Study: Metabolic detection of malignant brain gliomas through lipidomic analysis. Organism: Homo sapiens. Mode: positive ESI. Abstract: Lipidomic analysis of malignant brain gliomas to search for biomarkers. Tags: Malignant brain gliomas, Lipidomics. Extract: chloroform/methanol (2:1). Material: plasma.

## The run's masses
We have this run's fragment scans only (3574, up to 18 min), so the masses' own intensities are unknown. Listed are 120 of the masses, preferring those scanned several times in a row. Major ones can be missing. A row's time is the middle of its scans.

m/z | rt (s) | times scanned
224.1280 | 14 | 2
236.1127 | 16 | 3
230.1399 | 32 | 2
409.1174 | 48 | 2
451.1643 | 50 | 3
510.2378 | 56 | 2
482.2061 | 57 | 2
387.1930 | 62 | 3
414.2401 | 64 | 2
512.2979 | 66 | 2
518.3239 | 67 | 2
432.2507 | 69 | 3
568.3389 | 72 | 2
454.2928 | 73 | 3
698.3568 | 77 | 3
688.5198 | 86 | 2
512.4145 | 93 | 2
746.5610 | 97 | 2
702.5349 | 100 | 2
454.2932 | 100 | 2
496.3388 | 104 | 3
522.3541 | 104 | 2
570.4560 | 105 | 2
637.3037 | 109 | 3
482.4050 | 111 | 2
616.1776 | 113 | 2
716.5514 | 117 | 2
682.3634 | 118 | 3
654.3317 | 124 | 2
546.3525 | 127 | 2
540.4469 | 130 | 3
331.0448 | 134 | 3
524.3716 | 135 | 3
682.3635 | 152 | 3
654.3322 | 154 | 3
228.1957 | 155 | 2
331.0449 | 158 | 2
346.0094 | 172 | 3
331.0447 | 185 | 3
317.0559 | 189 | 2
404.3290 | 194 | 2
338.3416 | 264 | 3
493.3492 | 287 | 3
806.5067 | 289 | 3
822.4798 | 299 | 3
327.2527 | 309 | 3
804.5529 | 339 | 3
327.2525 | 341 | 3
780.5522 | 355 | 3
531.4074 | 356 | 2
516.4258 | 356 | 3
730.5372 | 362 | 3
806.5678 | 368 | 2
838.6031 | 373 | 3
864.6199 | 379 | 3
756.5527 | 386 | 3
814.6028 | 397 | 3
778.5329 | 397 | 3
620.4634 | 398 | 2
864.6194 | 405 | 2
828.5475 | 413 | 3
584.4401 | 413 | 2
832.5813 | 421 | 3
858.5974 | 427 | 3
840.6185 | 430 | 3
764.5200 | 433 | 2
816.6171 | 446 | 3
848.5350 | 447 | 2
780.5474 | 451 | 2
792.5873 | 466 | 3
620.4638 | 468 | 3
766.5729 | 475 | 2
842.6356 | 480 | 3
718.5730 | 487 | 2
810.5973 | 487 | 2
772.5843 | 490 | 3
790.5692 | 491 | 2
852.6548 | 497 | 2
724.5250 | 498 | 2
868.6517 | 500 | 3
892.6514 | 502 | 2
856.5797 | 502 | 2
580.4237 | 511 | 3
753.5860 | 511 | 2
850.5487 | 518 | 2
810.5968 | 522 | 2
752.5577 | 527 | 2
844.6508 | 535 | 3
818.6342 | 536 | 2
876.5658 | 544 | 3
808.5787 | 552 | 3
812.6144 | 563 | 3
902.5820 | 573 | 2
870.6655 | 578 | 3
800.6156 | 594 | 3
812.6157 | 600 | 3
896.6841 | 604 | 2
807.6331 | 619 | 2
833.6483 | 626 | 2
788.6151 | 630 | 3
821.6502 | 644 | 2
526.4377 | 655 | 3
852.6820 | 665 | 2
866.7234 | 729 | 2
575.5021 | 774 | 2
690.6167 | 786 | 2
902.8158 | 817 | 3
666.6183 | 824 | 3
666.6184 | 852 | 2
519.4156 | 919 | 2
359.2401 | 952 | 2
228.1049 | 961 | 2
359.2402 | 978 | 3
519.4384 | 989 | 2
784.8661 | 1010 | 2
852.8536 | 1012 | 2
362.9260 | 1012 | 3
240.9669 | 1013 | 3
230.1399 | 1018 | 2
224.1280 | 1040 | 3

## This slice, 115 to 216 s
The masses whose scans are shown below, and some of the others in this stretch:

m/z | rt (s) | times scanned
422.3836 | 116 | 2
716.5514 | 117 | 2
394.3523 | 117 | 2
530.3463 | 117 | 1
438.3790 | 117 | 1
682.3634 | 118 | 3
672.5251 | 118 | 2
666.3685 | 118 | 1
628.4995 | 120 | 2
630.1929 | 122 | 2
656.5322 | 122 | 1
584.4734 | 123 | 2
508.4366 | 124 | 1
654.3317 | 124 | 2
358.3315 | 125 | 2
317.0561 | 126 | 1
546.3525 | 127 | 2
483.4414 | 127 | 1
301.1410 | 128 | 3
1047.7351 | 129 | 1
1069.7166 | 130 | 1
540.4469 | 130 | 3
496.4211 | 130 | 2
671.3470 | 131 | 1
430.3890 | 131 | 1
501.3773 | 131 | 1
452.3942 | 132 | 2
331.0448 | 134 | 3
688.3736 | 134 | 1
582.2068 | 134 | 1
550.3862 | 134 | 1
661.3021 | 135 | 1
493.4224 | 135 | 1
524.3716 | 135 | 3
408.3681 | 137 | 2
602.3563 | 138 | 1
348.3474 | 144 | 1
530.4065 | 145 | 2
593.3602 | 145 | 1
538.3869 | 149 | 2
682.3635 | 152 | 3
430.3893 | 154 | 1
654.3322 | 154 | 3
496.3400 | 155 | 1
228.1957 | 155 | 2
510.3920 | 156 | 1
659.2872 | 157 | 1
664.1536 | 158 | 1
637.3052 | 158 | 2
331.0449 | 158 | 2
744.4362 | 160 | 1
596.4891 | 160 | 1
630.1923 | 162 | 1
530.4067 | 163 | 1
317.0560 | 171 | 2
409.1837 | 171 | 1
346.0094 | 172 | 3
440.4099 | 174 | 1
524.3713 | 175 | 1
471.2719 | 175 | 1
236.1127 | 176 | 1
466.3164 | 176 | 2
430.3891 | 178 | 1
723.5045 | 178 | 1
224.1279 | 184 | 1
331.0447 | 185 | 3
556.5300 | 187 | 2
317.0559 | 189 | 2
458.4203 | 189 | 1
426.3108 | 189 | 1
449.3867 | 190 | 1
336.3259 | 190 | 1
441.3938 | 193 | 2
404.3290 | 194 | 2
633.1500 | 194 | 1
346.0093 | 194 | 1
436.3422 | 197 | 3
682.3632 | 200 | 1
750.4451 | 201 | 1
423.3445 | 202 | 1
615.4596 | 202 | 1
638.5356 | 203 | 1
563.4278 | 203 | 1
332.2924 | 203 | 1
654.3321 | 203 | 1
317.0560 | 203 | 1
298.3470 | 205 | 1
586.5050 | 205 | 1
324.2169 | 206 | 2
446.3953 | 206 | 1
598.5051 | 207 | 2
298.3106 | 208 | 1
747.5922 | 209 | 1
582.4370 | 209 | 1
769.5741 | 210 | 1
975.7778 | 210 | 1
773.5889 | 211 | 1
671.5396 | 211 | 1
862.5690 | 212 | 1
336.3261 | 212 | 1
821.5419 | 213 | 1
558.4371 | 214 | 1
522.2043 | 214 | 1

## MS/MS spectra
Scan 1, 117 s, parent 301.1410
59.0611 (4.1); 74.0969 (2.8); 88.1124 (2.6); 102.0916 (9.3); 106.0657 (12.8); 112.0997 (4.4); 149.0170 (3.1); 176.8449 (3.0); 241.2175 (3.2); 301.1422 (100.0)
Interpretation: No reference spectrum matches. No confident formula. Low-mass fragments fit 106.0657 C7H8N+, 88.1124 C5H14N+, 74.0969 C4H12N+, 59.0611 C2H7N2+.

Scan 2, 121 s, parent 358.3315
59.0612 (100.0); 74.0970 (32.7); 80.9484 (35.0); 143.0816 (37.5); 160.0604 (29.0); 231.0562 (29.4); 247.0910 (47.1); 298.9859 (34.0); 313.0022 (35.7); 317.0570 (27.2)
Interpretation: Best ion formula, uncertain: C21H44NO3+. Some main peaks are unassigned, so the spectrum may be mixed.

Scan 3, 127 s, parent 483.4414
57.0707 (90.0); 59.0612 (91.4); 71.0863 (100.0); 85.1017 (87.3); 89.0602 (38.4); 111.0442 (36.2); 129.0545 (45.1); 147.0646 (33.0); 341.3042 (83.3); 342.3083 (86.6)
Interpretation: Ion C30H59O4+, likely [M+H]+ of C30H58O4; structure open. Estimated probability 0.88.
Candidates for C30H58O4 [M+H]+, with the chance of each:
  bis(10-methylundecyl) hexanedioate, CC(C)CCCCCCCCCOC(=O)CCCCC(=O)OCCCCCCCCCC(C)C: 9%
  didodecyl hexanedioate, CCCCCCCCCCCCOC(=O)CCCCC(=O)OCCCCCCCCCCCC: 8%
  bis(2-ethyldecyl) hexanedioate, CCCCCCCCC(CC)COC(=O)CCCCC(=O)OCC(CC)CCCCCCCC: 4%
  bis(2-butyloctyl) hexanedioate, CCCCCCC(CCCC)COC(=O)CCCCC(=O)OCC(CCCC)CCCCCC: 3%
  other: 76%
Peak assignments:
  m/z 341.3042 C21H41O3+ loss of C9H18O
  m/z 147.0646 C6H11O4+
  m/z 129.0545 C6H9O3+
  m/z 111.0442 C6H7O2+
  m/z 85.1017 C6H13+
  m/z 71.0863 C5H11+
  m/z 57.0707 C4H9+

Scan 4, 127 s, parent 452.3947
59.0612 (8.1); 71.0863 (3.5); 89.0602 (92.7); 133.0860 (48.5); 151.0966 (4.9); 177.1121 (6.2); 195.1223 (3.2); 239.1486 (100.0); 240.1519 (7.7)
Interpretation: [M+NH4]+ of C24H50O6; probably CCCCCCCCCCCCCCOCCOCCOCCOCCOCCO or a near isomer. Estimated probability 0.75.
Peak assignments:
  m/z 239.1486 C10H23O6+
  m/z 151.0966 C6H15O4+

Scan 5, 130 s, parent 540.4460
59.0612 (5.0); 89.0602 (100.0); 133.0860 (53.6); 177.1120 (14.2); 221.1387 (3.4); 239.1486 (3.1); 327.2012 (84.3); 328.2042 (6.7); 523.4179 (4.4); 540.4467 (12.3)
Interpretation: [M+NH4]+ of C28H58O8; a weak lead is CCCCCCCCCCCCCCOCCOCCOCCOCCOCCOCCOCCO or something close to it. Estimated probability 0.61.
Peak assignments:
  m/z 540.4467 C28H62NO8+ precursor
  m/z 327.2012 C14H31O8+

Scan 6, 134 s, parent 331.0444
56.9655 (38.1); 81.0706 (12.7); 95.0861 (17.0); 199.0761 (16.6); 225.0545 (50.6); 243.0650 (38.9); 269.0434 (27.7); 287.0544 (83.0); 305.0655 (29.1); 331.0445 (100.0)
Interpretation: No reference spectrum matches. No confident formula. Mass differences fit CO2 to 287.0544. Low-mass fragments fit 95.0861 C7H11+, 81.0706 C6H9+.

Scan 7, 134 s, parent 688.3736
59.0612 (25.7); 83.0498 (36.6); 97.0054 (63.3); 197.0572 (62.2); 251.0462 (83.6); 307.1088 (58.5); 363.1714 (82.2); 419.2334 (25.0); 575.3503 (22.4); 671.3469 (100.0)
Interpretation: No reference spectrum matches. No confident formula. Mass differences fit NH3 to 671.3469. Low-mass fragments fit 83.0498 C5H7O+, 59.0612 C2H7N2+.

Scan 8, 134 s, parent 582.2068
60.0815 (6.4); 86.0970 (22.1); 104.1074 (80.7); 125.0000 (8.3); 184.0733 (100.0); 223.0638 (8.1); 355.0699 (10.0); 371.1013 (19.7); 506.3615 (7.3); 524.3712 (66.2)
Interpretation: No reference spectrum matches. No confident formula. Low-mass fragments fit 104.1074 C5H14NO+, 86.0970 C5H12N+, 60.0815 C3H10N+.

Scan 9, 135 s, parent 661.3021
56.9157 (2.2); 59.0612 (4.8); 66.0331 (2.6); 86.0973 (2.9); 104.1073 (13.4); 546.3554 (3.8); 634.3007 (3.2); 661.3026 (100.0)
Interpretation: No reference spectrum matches. No confident formula. Low-mass fragments fit 104.1073 C5H14NO+, 86.0973 C5H12N+, 59.0612 C2H7N2+.

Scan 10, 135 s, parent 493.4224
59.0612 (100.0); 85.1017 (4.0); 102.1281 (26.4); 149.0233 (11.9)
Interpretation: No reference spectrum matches. No confident formula. Low-mass fragments fit 102.1281 C6H16N+, 59.0612 C2H7N2+.

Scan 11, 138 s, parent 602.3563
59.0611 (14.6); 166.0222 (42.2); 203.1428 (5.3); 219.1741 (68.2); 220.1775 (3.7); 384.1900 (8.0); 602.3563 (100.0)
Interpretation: Likely Cn1c(=O)n(Cc2cc(C(C)(C)C)c(O)c(C(C)(C)C)c2)c(=O)n(Cc2cc(C(C)(C)C)c(O)c(C(C)(C)C)c2)c1=O (C34H49N3O5, [M+Na]+). Estimated probability 0.74. Likely class: Benzene and substituted derivatives.
Candidates for C34H49N3O5 [M+Na]+, with the chance of each:
  Cn1c(=O)n(Cc2cc(C(C)(C)C)c(O)c(C(C)(C)C)c2)c(=O)n(Cc2cc(C(C)(C)C)c(O)c(C(C)(C)C)c2)c1=O: 74%
  other: 26%
Peak assignments:
  m/z 602.3563 C34H49N3NaO5+ precursor
  m/z 384.1900 C19H27N3NaO4+
  m/z 203.1428 C14H19O+
  m/z 166.0222 C4H5N3NaO3+
  m/z 59.0611 C2H7N2+

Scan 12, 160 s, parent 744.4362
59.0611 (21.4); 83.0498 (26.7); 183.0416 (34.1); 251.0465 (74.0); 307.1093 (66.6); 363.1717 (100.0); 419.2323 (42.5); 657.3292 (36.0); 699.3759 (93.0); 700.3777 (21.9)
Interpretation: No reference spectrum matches. No confident formula. Low-mass fragments fit 83.0498 C5H7O+, 59.0611 C2H7N2+.

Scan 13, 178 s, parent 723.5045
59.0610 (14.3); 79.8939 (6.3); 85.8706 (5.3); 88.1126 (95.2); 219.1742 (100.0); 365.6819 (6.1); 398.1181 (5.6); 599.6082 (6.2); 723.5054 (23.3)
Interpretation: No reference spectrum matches. No confident formula. Low-mass fragments fit 88.1126 C5H14N+, 59.0610 C2H7N2+.

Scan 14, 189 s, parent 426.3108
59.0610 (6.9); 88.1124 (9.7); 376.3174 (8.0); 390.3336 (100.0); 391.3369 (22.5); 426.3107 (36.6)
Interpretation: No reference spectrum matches. No confident formula. Low-mass fragments fit 88.1124 C5H14N+, 59.0610 C2H7N2+.

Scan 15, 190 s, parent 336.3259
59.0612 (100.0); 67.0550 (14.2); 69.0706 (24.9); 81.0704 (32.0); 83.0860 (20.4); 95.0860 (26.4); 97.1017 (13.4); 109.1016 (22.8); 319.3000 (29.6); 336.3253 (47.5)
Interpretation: Composition C22H42NO+; not identified further. This scan alone may not settle the call. Estimated probability 0.95.
Peak assignments:
  m/z 336.3253 C22H42NO+ precursor
  m/z 319.3000 C22H39O+ loss of NH3
  m/z 109.1016 C8H13+
  m/z 97.1017 C7H13+
  m/z 95.0860 C7H11+
  m/z 83.0860 C6H11+
  m/z 81.0704 C6H9+
  m/z 69.0706 C5H9+
  m/z 67.0550 C5H7+

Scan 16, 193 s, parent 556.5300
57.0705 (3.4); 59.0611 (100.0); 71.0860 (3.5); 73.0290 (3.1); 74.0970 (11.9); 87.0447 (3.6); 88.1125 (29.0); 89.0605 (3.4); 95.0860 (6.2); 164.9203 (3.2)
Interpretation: Best ion formula, uncertain: C34H70NO4+. This spectrum alone may not be enough to confirm it. Some main peaks are unassigned, so the spectrum may be mixed.

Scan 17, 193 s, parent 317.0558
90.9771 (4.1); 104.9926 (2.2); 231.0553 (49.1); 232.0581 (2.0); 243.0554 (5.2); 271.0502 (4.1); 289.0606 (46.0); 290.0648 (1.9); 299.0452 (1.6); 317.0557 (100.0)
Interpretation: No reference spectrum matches. Formula candidates: C10H13N4O6S+ 0.13. Mass differences fit C2H2O3 to 243.0554, C3H2O3 to 231.0553.

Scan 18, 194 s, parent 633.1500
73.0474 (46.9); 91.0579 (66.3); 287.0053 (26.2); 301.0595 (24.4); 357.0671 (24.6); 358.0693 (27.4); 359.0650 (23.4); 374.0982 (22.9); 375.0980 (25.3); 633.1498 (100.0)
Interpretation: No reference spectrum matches. No confident formula.

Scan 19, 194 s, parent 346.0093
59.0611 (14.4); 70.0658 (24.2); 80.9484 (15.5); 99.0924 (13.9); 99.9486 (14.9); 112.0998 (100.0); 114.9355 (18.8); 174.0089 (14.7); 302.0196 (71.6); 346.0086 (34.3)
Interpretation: Probably not a sample metabolite as such: iron adduct ion, FeC10H14N2O8+. Estimated probability 0.56.

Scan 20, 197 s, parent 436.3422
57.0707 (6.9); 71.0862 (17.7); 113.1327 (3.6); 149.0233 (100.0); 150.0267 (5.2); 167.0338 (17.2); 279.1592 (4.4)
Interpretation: Ion C26H46NO4+, likely [M+NH4]+ of C26H42O4; structure open. Estimated probability 0.93.
Candidates for C26H42O4 [M+NH4]+, with the chance of each:
  Dinonyl phthalate, CCCCCCCCCOC(=O)c1ccccc1C(=O)OCCCCCCCCC: 11%
  Octyl decyl phthalate, CCCCCCCCCCOC(=O)c1ccccc1C(=O)OCCCCCCCC: 5%
  1-O-heptyl 2-O-undecyl benzene-1,2-dicarboxylate, CCCCCCCCCCCOC(=O)c1ccccc1C(=O)OCCCCCCC: 4%
  bis(2-ethylheptyl) benzene-1,2-dicarboxylate, CCCCCC(CC)COC(=O)c1ccccc1C(=O)OCC(CC)CCCCC: 3%
  other: 77%
Peak assignments:
  m/z 279.1592 C16H23O4+ loss of C10H23N
  m/z 167.0338 C8H7O4+
  m/z 149.0233 C8H5O3+
  m/z 71.0862 C5H11+
  m/z 57.0707 C4H9+

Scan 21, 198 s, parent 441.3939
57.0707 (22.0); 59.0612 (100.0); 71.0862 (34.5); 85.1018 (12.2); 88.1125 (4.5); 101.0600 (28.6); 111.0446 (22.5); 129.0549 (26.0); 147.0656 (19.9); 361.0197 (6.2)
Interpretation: Ion C27H53O4+, likely [M+H]+ of C27H52O4; structure open. Estimated probability 0.90.
Candidates for C27H52O4 [M+H]+, with the chance of each:
  CCCCCCCCCCCCCOC(=O)CCCCC(=O)OCCCCCCCC (in silico): 14%
  other: 86%
Peak assignments:
  m/z 147.0656 C6H11O4+
  m/z 129.0549 C6H9O3+
  m/z 111.0446 C6H7O2+
  m/z 101.0600 C5H9O2+
  m/z 85.1018 C6H13+
  m/z 71.0862 C5H11+
  m/z 57.0707 C4H9+

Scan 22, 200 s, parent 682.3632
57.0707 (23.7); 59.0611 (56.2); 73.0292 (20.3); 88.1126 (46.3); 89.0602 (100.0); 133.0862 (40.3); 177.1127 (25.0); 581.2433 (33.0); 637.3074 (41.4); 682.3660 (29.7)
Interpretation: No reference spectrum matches. No confident formula. Mass differences fit C2H7N to 637.3074. Low-mass fragments fit 89.0602 C4H9O2+, 88.1126 C5H14N+, 73.0292 C3H5O2+, 59.0611 C2H7N2+, 57.0707 C4H9+.

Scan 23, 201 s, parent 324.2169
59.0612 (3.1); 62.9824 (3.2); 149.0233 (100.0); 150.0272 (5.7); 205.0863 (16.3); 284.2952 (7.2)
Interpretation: Composition C18H30NO4+; not identified further. This scan alone may not settle the call. Estimated probability 0.98.
Candidates for C18H26O4 [M+NH4]+, with the chance of each:
  Dipentyl phthalate, CCCCCOC(=O)c1ccccc1C(=O)OCCCCC: 10%
  other: 90%
Peak assignments:
  m/z 149.0233 C8H5O3+

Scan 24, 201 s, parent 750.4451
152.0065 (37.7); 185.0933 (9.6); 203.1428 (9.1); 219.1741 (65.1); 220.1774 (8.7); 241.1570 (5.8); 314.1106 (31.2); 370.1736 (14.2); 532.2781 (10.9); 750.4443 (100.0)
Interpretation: [M+Na]+ of C44H61N3O6; best candidate, uncertain: CC(C)(C)c1cc(Cn2c(=O)n(Cc3cc(C(C)(C)C)c(O)c(C(C)(C)C)c3)c(=O)n(Cc3cc(C(C)(C)C)c(O)c(C(C)(C)C)c3)c2=O)ccc1O. Estimated probability 0.62.
Candidates for C44H61N3O6 [M+Na]+, with the chance of each:
  CC(C)(C)c1cc(Cn2c(=O)n(Cc3cc(C(C)(C)C)c(O)c(C(C)(C)C)c3)c(=O)n(Cc3cc(C(C)(C)C)c(O)c(C(C)(C)C)c3)c2=O)ccc1O: 62%
  other: 38%
Peak assignments:
  m/z 750.4443 C44H61N3NaO6+ precursor
  m/z 532.2781 C29H39N3NaO5+
  m/z 370.1736 C18H25N3NaO4+
  m/z 314.1106 C14H17N3NaO4+
  m/z 203.1428 C14H19O+
  m/z 152.0065 C3H3N3NaO3+

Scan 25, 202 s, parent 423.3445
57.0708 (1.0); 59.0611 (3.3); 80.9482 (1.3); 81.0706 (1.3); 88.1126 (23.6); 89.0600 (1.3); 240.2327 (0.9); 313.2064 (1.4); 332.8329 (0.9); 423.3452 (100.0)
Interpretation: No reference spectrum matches. No confident formula. Low-mass fragments fit 89.0600 C4H9O2+, 88.1126 C5H14N+, 81.0706 C6H9+, 59.0611 C2H7N2+.

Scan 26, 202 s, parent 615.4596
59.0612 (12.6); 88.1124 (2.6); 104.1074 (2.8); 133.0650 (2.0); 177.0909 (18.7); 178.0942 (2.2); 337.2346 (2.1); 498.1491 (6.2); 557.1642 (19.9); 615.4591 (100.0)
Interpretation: Best ion formula, uncertain: C36H64NaO6+. This scan alone may not settle the call.

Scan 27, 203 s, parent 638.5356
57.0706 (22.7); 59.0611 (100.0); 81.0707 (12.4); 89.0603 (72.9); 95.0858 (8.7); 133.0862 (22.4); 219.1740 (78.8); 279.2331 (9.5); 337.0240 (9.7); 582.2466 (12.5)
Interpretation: Best ion formula, uncertain: C38H72NO6+. Estimated probability 0.52.
Peak assignments:
  m/z 279.2331 C18H31O2+
  m/z 219.1740 C15H23O+
  m/z 95.0858 C7H11+
  m/z 81.0707 C6H9+
  m/z 57.0706 C4H9+

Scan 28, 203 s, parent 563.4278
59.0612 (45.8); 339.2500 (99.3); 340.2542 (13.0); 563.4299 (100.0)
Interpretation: Ion C32H60NaO6+, likely [M+Na]+ of C32H60O6; structure open. Another ion of the same compound would help confirm this. Estimated probability 0.86.
Peak assignments:
  m/z 563.4299 C32H60NaO6+ precursor
  m/z 339.2500 C18H36NaO4+

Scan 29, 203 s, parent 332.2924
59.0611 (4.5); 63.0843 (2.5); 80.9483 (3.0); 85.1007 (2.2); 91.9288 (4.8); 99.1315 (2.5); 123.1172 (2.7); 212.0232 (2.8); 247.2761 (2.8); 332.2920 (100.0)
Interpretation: Composition C20H39NNaO+; not identified further. Another ion of the same compound would help confirm this.

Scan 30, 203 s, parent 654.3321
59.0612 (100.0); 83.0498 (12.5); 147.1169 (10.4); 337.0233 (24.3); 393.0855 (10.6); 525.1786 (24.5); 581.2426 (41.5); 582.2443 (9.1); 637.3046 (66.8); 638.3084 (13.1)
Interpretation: Best ion formula, uncertain: C33H54NO8P2+. Estimated probability 0.82.
Peak assignments:
  m/z 637.3046 C33H51O8P2+ loss of NH3
  m/z 581.2426 C29H43O8P2+ loss of C4H11N
  m/z 525.1786 C25H35O8P2+ loss of C8H19N
  m/z 393.0855 C15H23O8P2+
  m/z 147.1169 C11H15+
  m/z 83.0498 C5H7O+

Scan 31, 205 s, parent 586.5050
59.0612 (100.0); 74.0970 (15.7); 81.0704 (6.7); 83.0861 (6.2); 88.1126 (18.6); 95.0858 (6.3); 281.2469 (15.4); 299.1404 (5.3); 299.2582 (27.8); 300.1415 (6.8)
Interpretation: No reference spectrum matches. No confident formula. Low-mass fragments fit 95.0858 C7H11+, 88.1126 C5H14N+, 83.0861 C6H11+, 81.0704 C6H9+, 74.0970 C4H12N+, 59.0612 C2H7N2+.

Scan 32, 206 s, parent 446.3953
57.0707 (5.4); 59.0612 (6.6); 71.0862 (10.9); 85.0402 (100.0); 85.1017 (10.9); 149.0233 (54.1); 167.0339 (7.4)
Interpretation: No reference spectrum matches. No confident formula. Low-mass fragments fit 85.1017 C6H13+, 85.0402 C3H5N2O+, 71.0862 C5H11+, 59.0612 C2H7N2+, 57.0707 C4H9+.

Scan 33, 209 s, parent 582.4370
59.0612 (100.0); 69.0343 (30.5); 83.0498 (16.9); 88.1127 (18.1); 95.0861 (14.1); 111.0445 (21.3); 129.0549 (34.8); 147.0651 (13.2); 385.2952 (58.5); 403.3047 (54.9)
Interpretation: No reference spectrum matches. No confident formula. Low-mass fragments fit 95.0861 C7H11+, 88.1127 C5H14N+, 83.0498 C5H7O+, 69.0343 C4H5O+, 59.0612 C2H7N2+.

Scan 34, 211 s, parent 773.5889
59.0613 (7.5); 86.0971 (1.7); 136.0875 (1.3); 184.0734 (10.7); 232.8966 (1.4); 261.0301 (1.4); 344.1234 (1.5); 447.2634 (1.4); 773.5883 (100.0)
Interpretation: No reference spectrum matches. No confident formula. Low-mass fragments fit 86.0971 C5H12N+, 59.0613 C2H7N2+.

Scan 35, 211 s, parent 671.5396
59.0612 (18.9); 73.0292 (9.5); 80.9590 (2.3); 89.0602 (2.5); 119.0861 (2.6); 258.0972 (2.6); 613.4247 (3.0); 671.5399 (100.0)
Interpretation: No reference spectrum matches. No confident formula. Low-mass fragments fit 119.0861 C9H11+, 89.0602 C4H9O2+, 73.0292 C3H5O2+, 59.0612 C2H7N2+.

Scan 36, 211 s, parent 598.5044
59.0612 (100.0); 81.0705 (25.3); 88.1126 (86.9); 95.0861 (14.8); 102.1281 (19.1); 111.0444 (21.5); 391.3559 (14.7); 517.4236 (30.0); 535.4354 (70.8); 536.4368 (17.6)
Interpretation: Best ion formula, uncertain: C35H68NO6+. Estimated probability 0.50.
Peak assignments:
  m/z 535.4354 C33H59O5+
  m/z 517.4236 C33H57O4+
  m/z 391.3559 C26H47O2+
  m/z 111.0444 C6H7O2+
  m/z 95.0861 C7H11+
  m/z 81.0705 C6H9+

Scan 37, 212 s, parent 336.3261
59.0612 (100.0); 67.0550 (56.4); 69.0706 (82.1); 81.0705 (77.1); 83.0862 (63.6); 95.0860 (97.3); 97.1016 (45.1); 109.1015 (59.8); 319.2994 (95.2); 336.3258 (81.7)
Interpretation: Best ion formula, uncertain: C22H42NO+. This scan alone may not settle the call. Estimated probability 0.87.
Peak assignments:
  m/z 336.3258 C22H42NO+ precursor
  m/z 319.2994 C22H39O+ loss of NH3
  m/z 109.1015 C8H13+
  m/z 97.1016 C7H13+
  m/z 95.0860 C7H11+
  m/z 83.0862 C6H11+
  m/z 81.0705 C6H9+
  m/z 69.0706 C5H9+
  m/z 67.0550 C5H7+

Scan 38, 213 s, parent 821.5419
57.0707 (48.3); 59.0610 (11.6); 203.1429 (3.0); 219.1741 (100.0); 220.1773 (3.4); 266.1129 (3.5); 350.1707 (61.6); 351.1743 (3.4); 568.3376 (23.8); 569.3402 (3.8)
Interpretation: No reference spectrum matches. No confident formula. Low-mass fragments fit 59.0610 C2H7N2+, 57.0707 C4H9+.

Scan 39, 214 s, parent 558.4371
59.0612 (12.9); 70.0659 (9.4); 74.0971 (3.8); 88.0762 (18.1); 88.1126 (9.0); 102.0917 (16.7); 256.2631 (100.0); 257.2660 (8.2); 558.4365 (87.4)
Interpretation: Best ion formula, uncertain: C31H60NO7+. Estimated probability 0.87. Likely class: Glycerolipids. This scan alone may not settle the call.
Peak assignments:
  m/z 558.4365 C31H60NO7+ precursor
  m/z 256.2631 C16H34NO+

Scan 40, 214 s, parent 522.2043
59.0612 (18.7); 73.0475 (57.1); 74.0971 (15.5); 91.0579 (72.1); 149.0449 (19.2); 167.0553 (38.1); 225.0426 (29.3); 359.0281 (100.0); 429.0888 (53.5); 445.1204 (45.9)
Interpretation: Reads as siloxane background ion. Estimated probability 0.95.

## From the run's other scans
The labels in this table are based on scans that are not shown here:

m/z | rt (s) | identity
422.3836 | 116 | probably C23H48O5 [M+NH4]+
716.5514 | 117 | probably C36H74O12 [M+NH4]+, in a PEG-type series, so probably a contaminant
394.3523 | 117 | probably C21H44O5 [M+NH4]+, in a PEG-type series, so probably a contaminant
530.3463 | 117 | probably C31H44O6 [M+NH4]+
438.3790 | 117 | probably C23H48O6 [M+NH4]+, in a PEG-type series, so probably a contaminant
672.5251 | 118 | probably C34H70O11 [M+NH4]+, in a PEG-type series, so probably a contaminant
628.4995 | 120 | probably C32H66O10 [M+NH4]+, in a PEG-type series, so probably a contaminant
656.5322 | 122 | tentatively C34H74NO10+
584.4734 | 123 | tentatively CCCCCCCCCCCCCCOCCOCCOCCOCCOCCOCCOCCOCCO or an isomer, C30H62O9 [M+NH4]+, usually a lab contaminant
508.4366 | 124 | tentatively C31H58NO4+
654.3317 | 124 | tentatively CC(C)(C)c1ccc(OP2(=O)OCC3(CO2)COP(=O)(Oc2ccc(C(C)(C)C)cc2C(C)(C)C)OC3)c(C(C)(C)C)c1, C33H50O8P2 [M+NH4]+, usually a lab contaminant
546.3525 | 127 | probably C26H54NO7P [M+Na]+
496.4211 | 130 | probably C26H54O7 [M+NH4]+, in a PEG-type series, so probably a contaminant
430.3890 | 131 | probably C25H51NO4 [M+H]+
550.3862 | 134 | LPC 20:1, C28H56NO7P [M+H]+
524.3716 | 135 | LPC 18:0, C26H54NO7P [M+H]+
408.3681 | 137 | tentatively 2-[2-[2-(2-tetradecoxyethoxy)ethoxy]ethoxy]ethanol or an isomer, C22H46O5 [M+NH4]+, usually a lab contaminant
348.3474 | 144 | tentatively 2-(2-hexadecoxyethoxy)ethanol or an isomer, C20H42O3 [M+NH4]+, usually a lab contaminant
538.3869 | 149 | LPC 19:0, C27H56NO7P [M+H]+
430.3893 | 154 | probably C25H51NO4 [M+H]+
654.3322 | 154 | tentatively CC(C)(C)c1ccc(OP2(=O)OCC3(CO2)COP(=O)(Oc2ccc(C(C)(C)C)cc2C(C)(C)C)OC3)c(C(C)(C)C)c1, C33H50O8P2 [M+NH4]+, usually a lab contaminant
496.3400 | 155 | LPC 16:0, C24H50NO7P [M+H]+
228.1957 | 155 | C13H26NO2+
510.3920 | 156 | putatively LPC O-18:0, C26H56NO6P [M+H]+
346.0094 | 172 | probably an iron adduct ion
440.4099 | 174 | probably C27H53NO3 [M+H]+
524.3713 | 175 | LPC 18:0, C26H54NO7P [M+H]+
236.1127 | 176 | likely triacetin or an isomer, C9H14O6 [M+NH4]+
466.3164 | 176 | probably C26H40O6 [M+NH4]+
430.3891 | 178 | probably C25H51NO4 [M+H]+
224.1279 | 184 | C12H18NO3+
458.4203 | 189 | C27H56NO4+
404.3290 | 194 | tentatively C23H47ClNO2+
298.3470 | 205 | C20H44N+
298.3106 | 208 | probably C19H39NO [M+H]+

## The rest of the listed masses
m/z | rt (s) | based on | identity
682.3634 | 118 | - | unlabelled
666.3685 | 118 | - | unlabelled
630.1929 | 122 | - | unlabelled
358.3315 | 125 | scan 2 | tentatively C21H44NO3+ (the spectrum may be mixed)
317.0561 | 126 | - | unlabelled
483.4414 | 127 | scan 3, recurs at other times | probably C30H58O4 [M+H]+ (perhaps background, or a peak's tail)
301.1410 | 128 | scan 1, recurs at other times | unlabelled (perhaps background, or a peak's tail)
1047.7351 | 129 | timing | probably [2M+H]+ of the molecule that gives 546.3525 (C26H54NO7P)
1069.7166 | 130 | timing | probably [2M+Na]+ of the molecule that gives 546.3525 (C26H54NO7P)
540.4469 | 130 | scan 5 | tentatively CCCCCCCCCCCCCCOCCOCCOCCOCCOCCOCCOCCO or an isomer, C28H58O8 [M+NH4]+, usually a lab contaminant
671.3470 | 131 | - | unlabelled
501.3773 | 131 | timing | probably [M+Na]+ of the molecule that gives 496.4211 (C26H54O7), in a PEG-type series, so probably a contaminant
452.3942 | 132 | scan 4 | likely CCCCCCCCCCCCCCOCCOCCOCCOCCOCCO or an isomer, C24H50O6 [M+NH4]+, usually a lab contaminant
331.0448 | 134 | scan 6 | unlabelled
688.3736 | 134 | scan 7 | unlabelled
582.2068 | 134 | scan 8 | unlabelled
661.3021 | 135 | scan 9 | unlabelled
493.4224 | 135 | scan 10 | unlabelled
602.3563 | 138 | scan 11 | likely Cn1c(=O)n(Cc2cc(C(C)(C)C)c(O)c(C(C)(C)C)c2)c(=O)n(Cc2cc(C(C)(C)C)c(O)c(C(C)(C)C)c2)c1=O, C34H49N3O5 [M+Na]+, usually a lab contaminant
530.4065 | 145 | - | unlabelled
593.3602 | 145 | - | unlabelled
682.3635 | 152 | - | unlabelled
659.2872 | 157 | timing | probably [M+Na]+ of the molecule that gives 654.3322 (C33H50O8P2), usually a lab contaminant
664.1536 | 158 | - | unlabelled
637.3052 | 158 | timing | probably [M+H]+ of the molecule that gives 654.3322 (C33H50O8P2), usually a lab contaminant
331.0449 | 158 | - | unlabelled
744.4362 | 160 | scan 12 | unlabelled
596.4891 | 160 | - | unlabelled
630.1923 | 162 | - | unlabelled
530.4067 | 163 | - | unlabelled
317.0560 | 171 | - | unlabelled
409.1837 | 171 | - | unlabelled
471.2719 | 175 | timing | probably [M+Na]+ of the molecule that gives 466.3164 (C26H40O6)
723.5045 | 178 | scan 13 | unlabelled
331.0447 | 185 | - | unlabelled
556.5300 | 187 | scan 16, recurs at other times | tentatively C34H70NO4+ (the spectrum may be mixed) (perhaps background, or a peak's tail)
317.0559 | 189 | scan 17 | unlabelled
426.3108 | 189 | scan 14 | unlabelled
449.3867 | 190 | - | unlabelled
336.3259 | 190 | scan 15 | probably C22H42NO+
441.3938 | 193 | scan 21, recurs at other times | probably C27H52O4 [M+H]+ (perhaps background, or a peak's tail)
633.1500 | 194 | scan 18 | unlabelled
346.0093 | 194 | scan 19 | probably an iron adduct ion
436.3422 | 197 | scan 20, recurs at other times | probably C26H42O4 [M+NH4]+ (perhaps background, or a peak's tail)
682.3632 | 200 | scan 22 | unlabelled
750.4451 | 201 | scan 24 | tentatively CC(C)(C)c1cc(Cn2c(=O)n(Cc3cc(C(C)(C)C)c(O)c(C(C)(C)C)c3)c(=O)n(Cc3cc(C(C)(C)C)c(O)c(C(C)(C)C)c3)c2=O)ccc1O, C44H61N3O6 [M+Na]+, usually a lab contaminant
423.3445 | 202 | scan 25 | unlabelled
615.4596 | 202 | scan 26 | tentatively C36H64NaO6+
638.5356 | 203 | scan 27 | tentatively C38H72NO6+
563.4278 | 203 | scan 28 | probably C32H60O6 [M+Na]+
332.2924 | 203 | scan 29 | probably C20H39NNaO+
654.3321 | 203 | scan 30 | tentatively C33H54NO8P2+
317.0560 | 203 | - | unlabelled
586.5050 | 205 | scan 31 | unlabelled
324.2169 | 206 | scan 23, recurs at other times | probably C18H30NO4+ (perhaps background, or a peak's tail)
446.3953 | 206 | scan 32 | unlabelled
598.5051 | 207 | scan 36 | tentatively C35H68NO6+
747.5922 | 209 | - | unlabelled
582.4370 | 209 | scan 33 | unlabelled
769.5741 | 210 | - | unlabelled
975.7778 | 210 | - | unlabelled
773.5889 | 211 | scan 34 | unlabelled
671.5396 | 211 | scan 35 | unlabelled
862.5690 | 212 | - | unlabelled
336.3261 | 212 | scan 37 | tentatively C22H42NO+
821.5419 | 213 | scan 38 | unlabelled
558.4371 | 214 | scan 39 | tentatively C31H60NO7+
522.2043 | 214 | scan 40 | probably a siloxane background ion

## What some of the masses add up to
- At 127 s, 3 masses probably come from one molecule, C26H54NO7P: 546.3525 [M+Na]+, 1047.7351 [2M+H]+ and 1069.7166 [2M+Na]+.
- At 130 s, 2 masses probably come from one molecule, C26H54O7, in a PEG-type series, so probably a contaminant: 496.4211 [M+NH4]+ and 501.3773 [M+Na]+.
- At 154 s, 3 masses probably come from one molecule, tentatively CC(C)(C)c1ccc(OP2(=O)OCC3(CO2)COP(=O)(Oc2ccc(C(C)(C)C)cc2C(C)(C)C)OC3)c(C(C)(C)C)c1 (C33H50O8P2), usually a lab contaminant: 654.3322 [M+NH4]+, 637.3052 [M+H]+ and 659.2872 [M+Na]+.
- At 176 s, 2 masses probably come from one molecule, C26H40O6: 466.3164 [M+NH4]+ and 471.2719 [M+Na]+.